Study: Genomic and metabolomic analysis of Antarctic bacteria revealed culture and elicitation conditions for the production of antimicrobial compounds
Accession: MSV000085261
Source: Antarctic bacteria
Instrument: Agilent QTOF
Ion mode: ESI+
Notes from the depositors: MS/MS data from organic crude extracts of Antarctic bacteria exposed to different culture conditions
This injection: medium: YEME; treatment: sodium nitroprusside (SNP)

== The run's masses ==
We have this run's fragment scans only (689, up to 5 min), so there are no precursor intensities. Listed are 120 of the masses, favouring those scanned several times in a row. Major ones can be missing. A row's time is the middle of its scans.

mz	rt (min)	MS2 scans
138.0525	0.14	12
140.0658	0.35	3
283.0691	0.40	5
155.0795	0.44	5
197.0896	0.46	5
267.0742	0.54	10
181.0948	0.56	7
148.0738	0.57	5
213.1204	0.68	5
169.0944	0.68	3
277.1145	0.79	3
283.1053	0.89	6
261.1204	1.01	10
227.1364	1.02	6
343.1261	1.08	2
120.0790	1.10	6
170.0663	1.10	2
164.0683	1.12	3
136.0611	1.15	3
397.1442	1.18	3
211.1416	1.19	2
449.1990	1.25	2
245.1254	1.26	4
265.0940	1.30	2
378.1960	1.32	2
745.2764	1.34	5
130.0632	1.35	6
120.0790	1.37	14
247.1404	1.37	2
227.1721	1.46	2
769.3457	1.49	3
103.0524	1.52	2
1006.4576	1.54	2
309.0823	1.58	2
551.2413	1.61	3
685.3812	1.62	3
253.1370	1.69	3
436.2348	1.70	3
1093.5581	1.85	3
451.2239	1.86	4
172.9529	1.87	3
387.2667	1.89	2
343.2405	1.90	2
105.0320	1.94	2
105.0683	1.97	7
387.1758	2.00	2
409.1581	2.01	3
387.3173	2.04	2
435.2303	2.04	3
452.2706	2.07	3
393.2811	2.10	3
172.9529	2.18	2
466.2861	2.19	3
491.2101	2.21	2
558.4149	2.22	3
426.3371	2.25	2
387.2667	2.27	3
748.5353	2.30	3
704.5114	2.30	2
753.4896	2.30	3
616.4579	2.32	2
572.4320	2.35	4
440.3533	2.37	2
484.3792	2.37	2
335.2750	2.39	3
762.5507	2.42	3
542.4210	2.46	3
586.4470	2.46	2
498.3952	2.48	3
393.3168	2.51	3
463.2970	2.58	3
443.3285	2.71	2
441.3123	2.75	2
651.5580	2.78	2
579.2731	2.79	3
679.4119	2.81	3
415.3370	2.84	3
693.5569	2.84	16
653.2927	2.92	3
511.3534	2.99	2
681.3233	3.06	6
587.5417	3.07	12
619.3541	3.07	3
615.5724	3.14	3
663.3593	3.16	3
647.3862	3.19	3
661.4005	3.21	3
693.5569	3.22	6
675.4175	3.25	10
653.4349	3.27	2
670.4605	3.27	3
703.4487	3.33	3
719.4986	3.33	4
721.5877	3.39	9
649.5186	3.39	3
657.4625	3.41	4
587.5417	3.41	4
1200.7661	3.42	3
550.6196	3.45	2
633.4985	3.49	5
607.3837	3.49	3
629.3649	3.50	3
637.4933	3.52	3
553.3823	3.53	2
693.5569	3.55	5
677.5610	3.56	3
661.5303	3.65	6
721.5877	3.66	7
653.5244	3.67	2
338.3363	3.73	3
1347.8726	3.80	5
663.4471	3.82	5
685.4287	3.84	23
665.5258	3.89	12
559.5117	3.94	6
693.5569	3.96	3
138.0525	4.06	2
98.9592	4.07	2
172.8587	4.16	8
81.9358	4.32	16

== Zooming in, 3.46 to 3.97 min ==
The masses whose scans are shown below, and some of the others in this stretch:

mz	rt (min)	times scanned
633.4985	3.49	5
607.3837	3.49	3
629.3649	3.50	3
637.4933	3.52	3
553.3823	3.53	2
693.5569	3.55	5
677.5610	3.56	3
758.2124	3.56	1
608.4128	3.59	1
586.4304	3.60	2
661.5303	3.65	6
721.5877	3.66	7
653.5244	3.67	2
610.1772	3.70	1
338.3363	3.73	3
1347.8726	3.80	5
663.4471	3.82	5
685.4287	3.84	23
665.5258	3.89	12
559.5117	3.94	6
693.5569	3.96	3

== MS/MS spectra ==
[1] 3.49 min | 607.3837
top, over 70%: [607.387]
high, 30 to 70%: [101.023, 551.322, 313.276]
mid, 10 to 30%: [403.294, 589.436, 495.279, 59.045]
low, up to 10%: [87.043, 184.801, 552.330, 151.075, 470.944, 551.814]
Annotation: Ion formula probably C38H56O4P+. A better scan would help confirm this.

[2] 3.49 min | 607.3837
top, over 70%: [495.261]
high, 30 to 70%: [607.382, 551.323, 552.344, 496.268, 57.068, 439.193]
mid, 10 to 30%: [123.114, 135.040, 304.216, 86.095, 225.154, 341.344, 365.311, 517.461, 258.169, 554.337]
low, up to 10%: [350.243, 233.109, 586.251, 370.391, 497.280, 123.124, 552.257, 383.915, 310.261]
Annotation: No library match. No confident formula. Mass differences fit C4H8 to 551.323. Fragments with one fitting formula: 86.095 C5H12N+, 57.068 C4H9+. Often a marker: 86.095 (leucine or isoleucine immonium); isomers are possible.

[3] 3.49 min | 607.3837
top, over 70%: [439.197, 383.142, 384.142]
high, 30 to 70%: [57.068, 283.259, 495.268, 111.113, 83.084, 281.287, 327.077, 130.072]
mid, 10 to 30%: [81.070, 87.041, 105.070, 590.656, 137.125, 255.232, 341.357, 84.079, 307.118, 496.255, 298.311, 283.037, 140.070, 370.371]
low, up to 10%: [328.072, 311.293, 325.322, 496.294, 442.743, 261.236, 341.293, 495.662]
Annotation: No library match. No confident formula. Fragments with one fitting formula: 105.070 C8H9+, 84.079 C5H10N+, 83.084 C6H11+, 81.070 C6H9+, 57.068 C4H9+. Often a marker: 84.079 (lysine or pipecolate immonium); isomers are possible.

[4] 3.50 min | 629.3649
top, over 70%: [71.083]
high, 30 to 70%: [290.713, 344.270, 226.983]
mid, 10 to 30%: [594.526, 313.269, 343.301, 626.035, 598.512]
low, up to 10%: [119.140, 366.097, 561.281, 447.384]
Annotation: Ion formula probably C38H55NaO4P+. This ion alone may not settle the call.

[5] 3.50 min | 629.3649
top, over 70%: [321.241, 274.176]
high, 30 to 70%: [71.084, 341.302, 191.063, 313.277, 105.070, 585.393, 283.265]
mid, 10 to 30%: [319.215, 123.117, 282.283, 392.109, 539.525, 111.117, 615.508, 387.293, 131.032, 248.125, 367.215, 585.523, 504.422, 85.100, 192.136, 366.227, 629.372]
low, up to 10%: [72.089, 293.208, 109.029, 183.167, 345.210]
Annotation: Ion formula probably C38H55NaO4P+. This ion alone may not settle the call.

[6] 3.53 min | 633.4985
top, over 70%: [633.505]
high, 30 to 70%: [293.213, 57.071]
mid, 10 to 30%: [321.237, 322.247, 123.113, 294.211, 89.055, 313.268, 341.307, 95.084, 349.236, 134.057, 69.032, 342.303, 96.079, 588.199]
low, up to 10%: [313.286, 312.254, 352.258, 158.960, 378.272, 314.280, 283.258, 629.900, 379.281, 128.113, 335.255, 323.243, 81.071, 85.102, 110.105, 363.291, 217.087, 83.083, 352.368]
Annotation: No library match. No confident formula. Fragments with one fitting formula: 85.102 C6H13+, 81.071 C6H9+.

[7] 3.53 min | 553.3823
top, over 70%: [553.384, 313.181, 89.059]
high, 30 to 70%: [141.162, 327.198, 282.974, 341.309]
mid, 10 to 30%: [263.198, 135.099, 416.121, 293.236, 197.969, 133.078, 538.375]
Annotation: Tentatively vitamin e succinate, Cc1c(C)c2c(c(C)c1OC(=O)CCC(=O)O)CCC(C)(CCCC(C)CCCC(C)CCCC(C)C)O2 or a related isomer (C33H54O5, [M+Na]+). A better scan would help confirm this.
Peak formulas, by exact mass:
141.162 C10H21+
313.181 C20H25O3+
327.198 C21H27O3+
553.384 C33H54NaO5+ precursor

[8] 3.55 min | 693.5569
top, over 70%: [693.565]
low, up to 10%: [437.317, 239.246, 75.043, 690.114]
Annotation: Ion formula probably C40H78NaO7+. A better scan would help confirm this.

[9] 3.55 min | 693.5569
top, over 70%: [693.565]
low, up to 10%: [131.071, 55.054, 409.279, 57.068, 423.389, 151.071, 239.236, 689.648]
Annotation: Likely formula C40H78O7 ([M+Na]+, ion C40H78NaO7+). A better scan would help confirm this.
Peak formulas, by exact mass:
55.054 C4H7+
57.068 C4H9+
131.071 C6H11O3+
151.071 C7H12NaO2+
239.236 C16H31O+
693.565 C40H78NaO7+ precursor

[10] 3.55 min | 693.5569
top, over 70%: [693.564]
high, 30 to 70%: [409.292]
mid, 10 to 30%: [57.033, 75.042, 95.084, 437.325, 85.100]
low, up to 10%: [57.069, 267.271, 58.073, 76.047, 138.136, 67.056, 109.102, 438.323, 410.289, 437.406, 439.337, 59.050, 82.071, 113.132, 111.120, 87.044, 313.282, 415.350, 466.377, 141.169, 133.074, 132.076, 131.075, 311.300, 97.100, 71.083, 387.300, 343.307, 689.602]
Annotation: Likely formula C40H78O7 ([M+Na]+, ion C40H78NaO7+).
Peak formulas, by exact mass:
57.033 C3H5O+
57.069 C4H9+
59.050 C3H7O+
75.042 C3H7O2+
85.100 C6H13+
87.044 C4H7O2+
97.100 C7H13+
109.102 C8H13+
113.132 C8H17+
409.292 C22H42NaO5+
415.350 C26H48NaO2+
437.325 C24H46NaO5+
693.564 C40H78NaO7+ precursor

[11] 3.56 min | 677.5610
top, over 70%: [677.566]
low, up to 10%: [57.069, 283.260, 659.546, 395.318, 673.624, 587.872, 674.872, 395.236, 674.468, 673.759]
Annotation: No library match. Candidate ion formulas, none certain: C42H78O4P+ 0.13. Mass differences fit H2O to 659.546. Fragments with one fitting formula: 57.069 C4H9+.

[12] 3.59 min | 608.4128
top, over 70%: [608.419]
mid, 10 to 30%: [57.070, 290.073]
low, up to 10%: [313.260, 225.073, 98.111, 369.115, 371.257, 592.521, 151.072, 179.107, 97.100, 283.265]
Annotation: Ion formula probably C36H60NNaO3P+. This ion alone may not settle the call.

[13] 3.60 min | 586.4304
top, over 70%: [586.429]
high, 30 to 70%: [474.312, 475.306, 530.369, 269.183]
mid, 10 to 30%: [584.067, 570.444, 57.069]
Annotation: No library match. No confident formula. Mass differences fit C4H8 to 530.369. Fragments with one fitting formula: 57.069 C4H9+.

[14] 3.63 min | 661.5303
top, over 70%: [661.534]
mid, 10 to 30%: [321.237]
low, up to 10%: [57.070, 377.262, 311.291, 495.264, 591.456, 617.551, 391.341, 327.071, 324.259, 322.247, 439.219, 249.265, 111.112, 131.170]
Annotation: Ion formula probably C39H74NaO6+. A better scan would help confirm this.
Peak formulas, by exact mass:
57.070 C4H9+
311.291 C20H39O2+
321.237 C18H34NaO3+
377.262 C21H38NaO4+
391.341 C22H47O5+
591.456 C34H64NaO6+ (C5H10 lost)
617.551 C38H74NaO4+ (CO2 lost)
661.534 C39H74NaO6+ precursor

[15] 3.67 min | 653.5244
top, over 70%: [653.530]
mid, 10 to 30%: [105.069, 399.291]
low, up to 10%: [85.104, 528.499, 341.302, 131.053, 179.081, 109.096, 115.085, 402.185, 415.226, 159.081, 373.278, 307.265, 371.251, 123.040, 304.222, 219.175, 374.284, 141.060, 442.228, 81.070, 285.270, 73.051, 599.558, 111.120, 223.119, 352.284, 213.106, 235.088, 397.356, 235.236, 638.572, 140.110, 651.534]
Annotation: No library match. No confident formula. Fragments with one fitting formula: 115.085 C5H11N2O+, 81.070 C6H9+.

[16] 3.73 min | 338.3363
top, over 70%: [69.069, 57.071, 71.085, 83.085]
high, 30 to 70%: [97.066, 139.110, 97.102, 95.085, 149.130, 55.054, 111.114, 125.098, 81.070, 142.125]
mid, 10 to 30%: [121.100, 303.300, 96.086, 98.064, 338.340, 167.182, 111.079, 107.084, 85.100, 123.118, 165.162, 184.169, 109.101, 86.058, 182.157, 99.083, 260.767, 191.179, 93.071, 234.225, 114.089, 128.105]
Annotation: Ion formula probably C22H44NO+.
Peak formulas, by exact mass:
55.054 C4H7+
57.071 C4H9+
69.069 C5H9+
71.085 C5H11+
81.070 C6H9+
83.085 C6H11+
85.100 C6H13+
93.071 C7H9+
95.085 C7H11+
97.066 C6H9O+
97.102 C7H13+
107.084 C8H11+
109.101 C8H13+
111.079 C7H11O+
121.100 C9H13+
123.118 C9H15+
128.105 C7H14NO+
165.162 C12H21+
184.169 C11H22NO+
338.340 C22H44NO+ precursor

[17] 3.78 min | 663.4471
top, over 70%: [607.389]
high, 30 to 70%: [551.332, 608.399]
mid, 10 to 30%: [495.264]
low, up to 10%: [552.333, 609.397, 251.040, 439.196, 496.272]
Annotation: Tentative: Tris(2,4-di-tert-butylphenyl)phosphate (C42H63O4P, [M+H]+), c1(C(C)(C)C)cc(C(C)(C)C)ccc1OP(=O)(Oc1ccc(C(C)(C)C)cc1C(C)(C)C)Oc1ccc(C(C)(C)C)cc1C(C)(C)C, or a close isomer. Belongs to Organic phosphoric acids and derivatives.
Peak formulas, by exact mass:
495.264 C30H40O4P+
551.332 C34H48O4P+
607.389 C38H56O4P+ (C4H8 lost)

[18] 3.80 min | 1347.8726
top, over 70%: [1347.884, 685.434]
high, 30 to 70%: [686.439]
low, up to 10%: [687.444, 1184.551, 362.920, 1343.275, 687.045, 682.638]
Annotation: Comes out with scan 17, and the two masses fit one molecule, C42H63O4P, as [M+H]+ there and [2M+Na]+ here. So this ion is probably C84H126NaO8P2+.

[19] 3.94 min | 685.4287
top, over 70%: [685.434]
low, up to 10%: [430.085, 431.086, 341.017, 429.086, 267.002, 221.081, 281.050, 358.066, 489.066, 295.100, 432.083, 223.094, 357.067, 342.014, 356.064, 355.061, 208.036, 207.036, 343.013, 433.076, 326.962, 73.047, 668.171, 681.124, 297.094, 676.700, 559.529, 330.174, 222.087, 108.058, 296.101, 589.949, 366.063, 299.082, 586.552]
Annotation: Appears at about the same time as scan 17, and together they fit one molecule, C42H63O4P, as [M+H]+ there and [M+Na]+ here. The ion is then C42H63NaO4P+.

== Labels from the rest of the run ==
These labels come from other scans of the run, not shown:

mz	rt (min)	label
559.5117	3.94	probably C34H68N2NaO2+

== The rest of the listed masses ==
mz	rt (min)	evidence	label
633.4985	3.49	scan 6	unassigned
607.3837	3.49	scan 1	tentatively C38H56O4P+
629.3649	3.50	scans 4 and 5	tentatively C38H55NaO4P+
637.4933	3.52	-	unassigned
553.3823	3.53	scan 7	tentatively vitamin e succinate or an isomer, C33H54O5 [M+Na]+
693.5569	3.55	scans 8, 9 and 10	probably C40H78O7 [M+Na]+
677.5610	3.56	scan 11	unassigned
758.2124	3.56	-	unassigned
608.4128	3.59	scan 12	tentatively C36H60NNaO3P+
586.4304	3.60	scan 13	unassigned
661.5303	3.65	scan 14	tentatively C39H74NaO6+
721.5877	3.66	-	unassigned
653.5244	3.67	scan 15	unassigned
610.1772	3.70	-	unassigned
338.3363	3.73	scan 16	tentatively C22H44NO+
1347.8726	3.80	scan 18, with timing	probably [2M+Na]+ of the molecule that gives 663.4471 (tentatively Tris(2,4-di-tert-butylphenyl)phosphate or an isomer), usually a lab contaminant
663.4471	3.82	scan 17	tentatively Tris(2,4-di-tert-butylphenyl)phosphate or an isomer, C42H63O4P [M+H]+, usually a lab contaminant
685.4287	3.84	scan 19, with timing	probably [M+Na]+ of the molecule that gives 663.4471 (tentatively Tris(2,4-di-tert-butylphenyl)phosphate or an isomer), usually a lab contaminant
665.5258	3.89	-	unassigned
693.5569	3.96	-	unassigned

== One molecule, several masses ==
- At 3.82 min, 3 masses probably come from one molecule, tentatively Tris(2,4-di-tert-butylphenyl)phosphate or an isomer (C42H63O4P), usually a lab contaminant: 663.4471 [M+H]+, 685.4287 [M+Na]+ and 1347.8726 [2M+Na]+.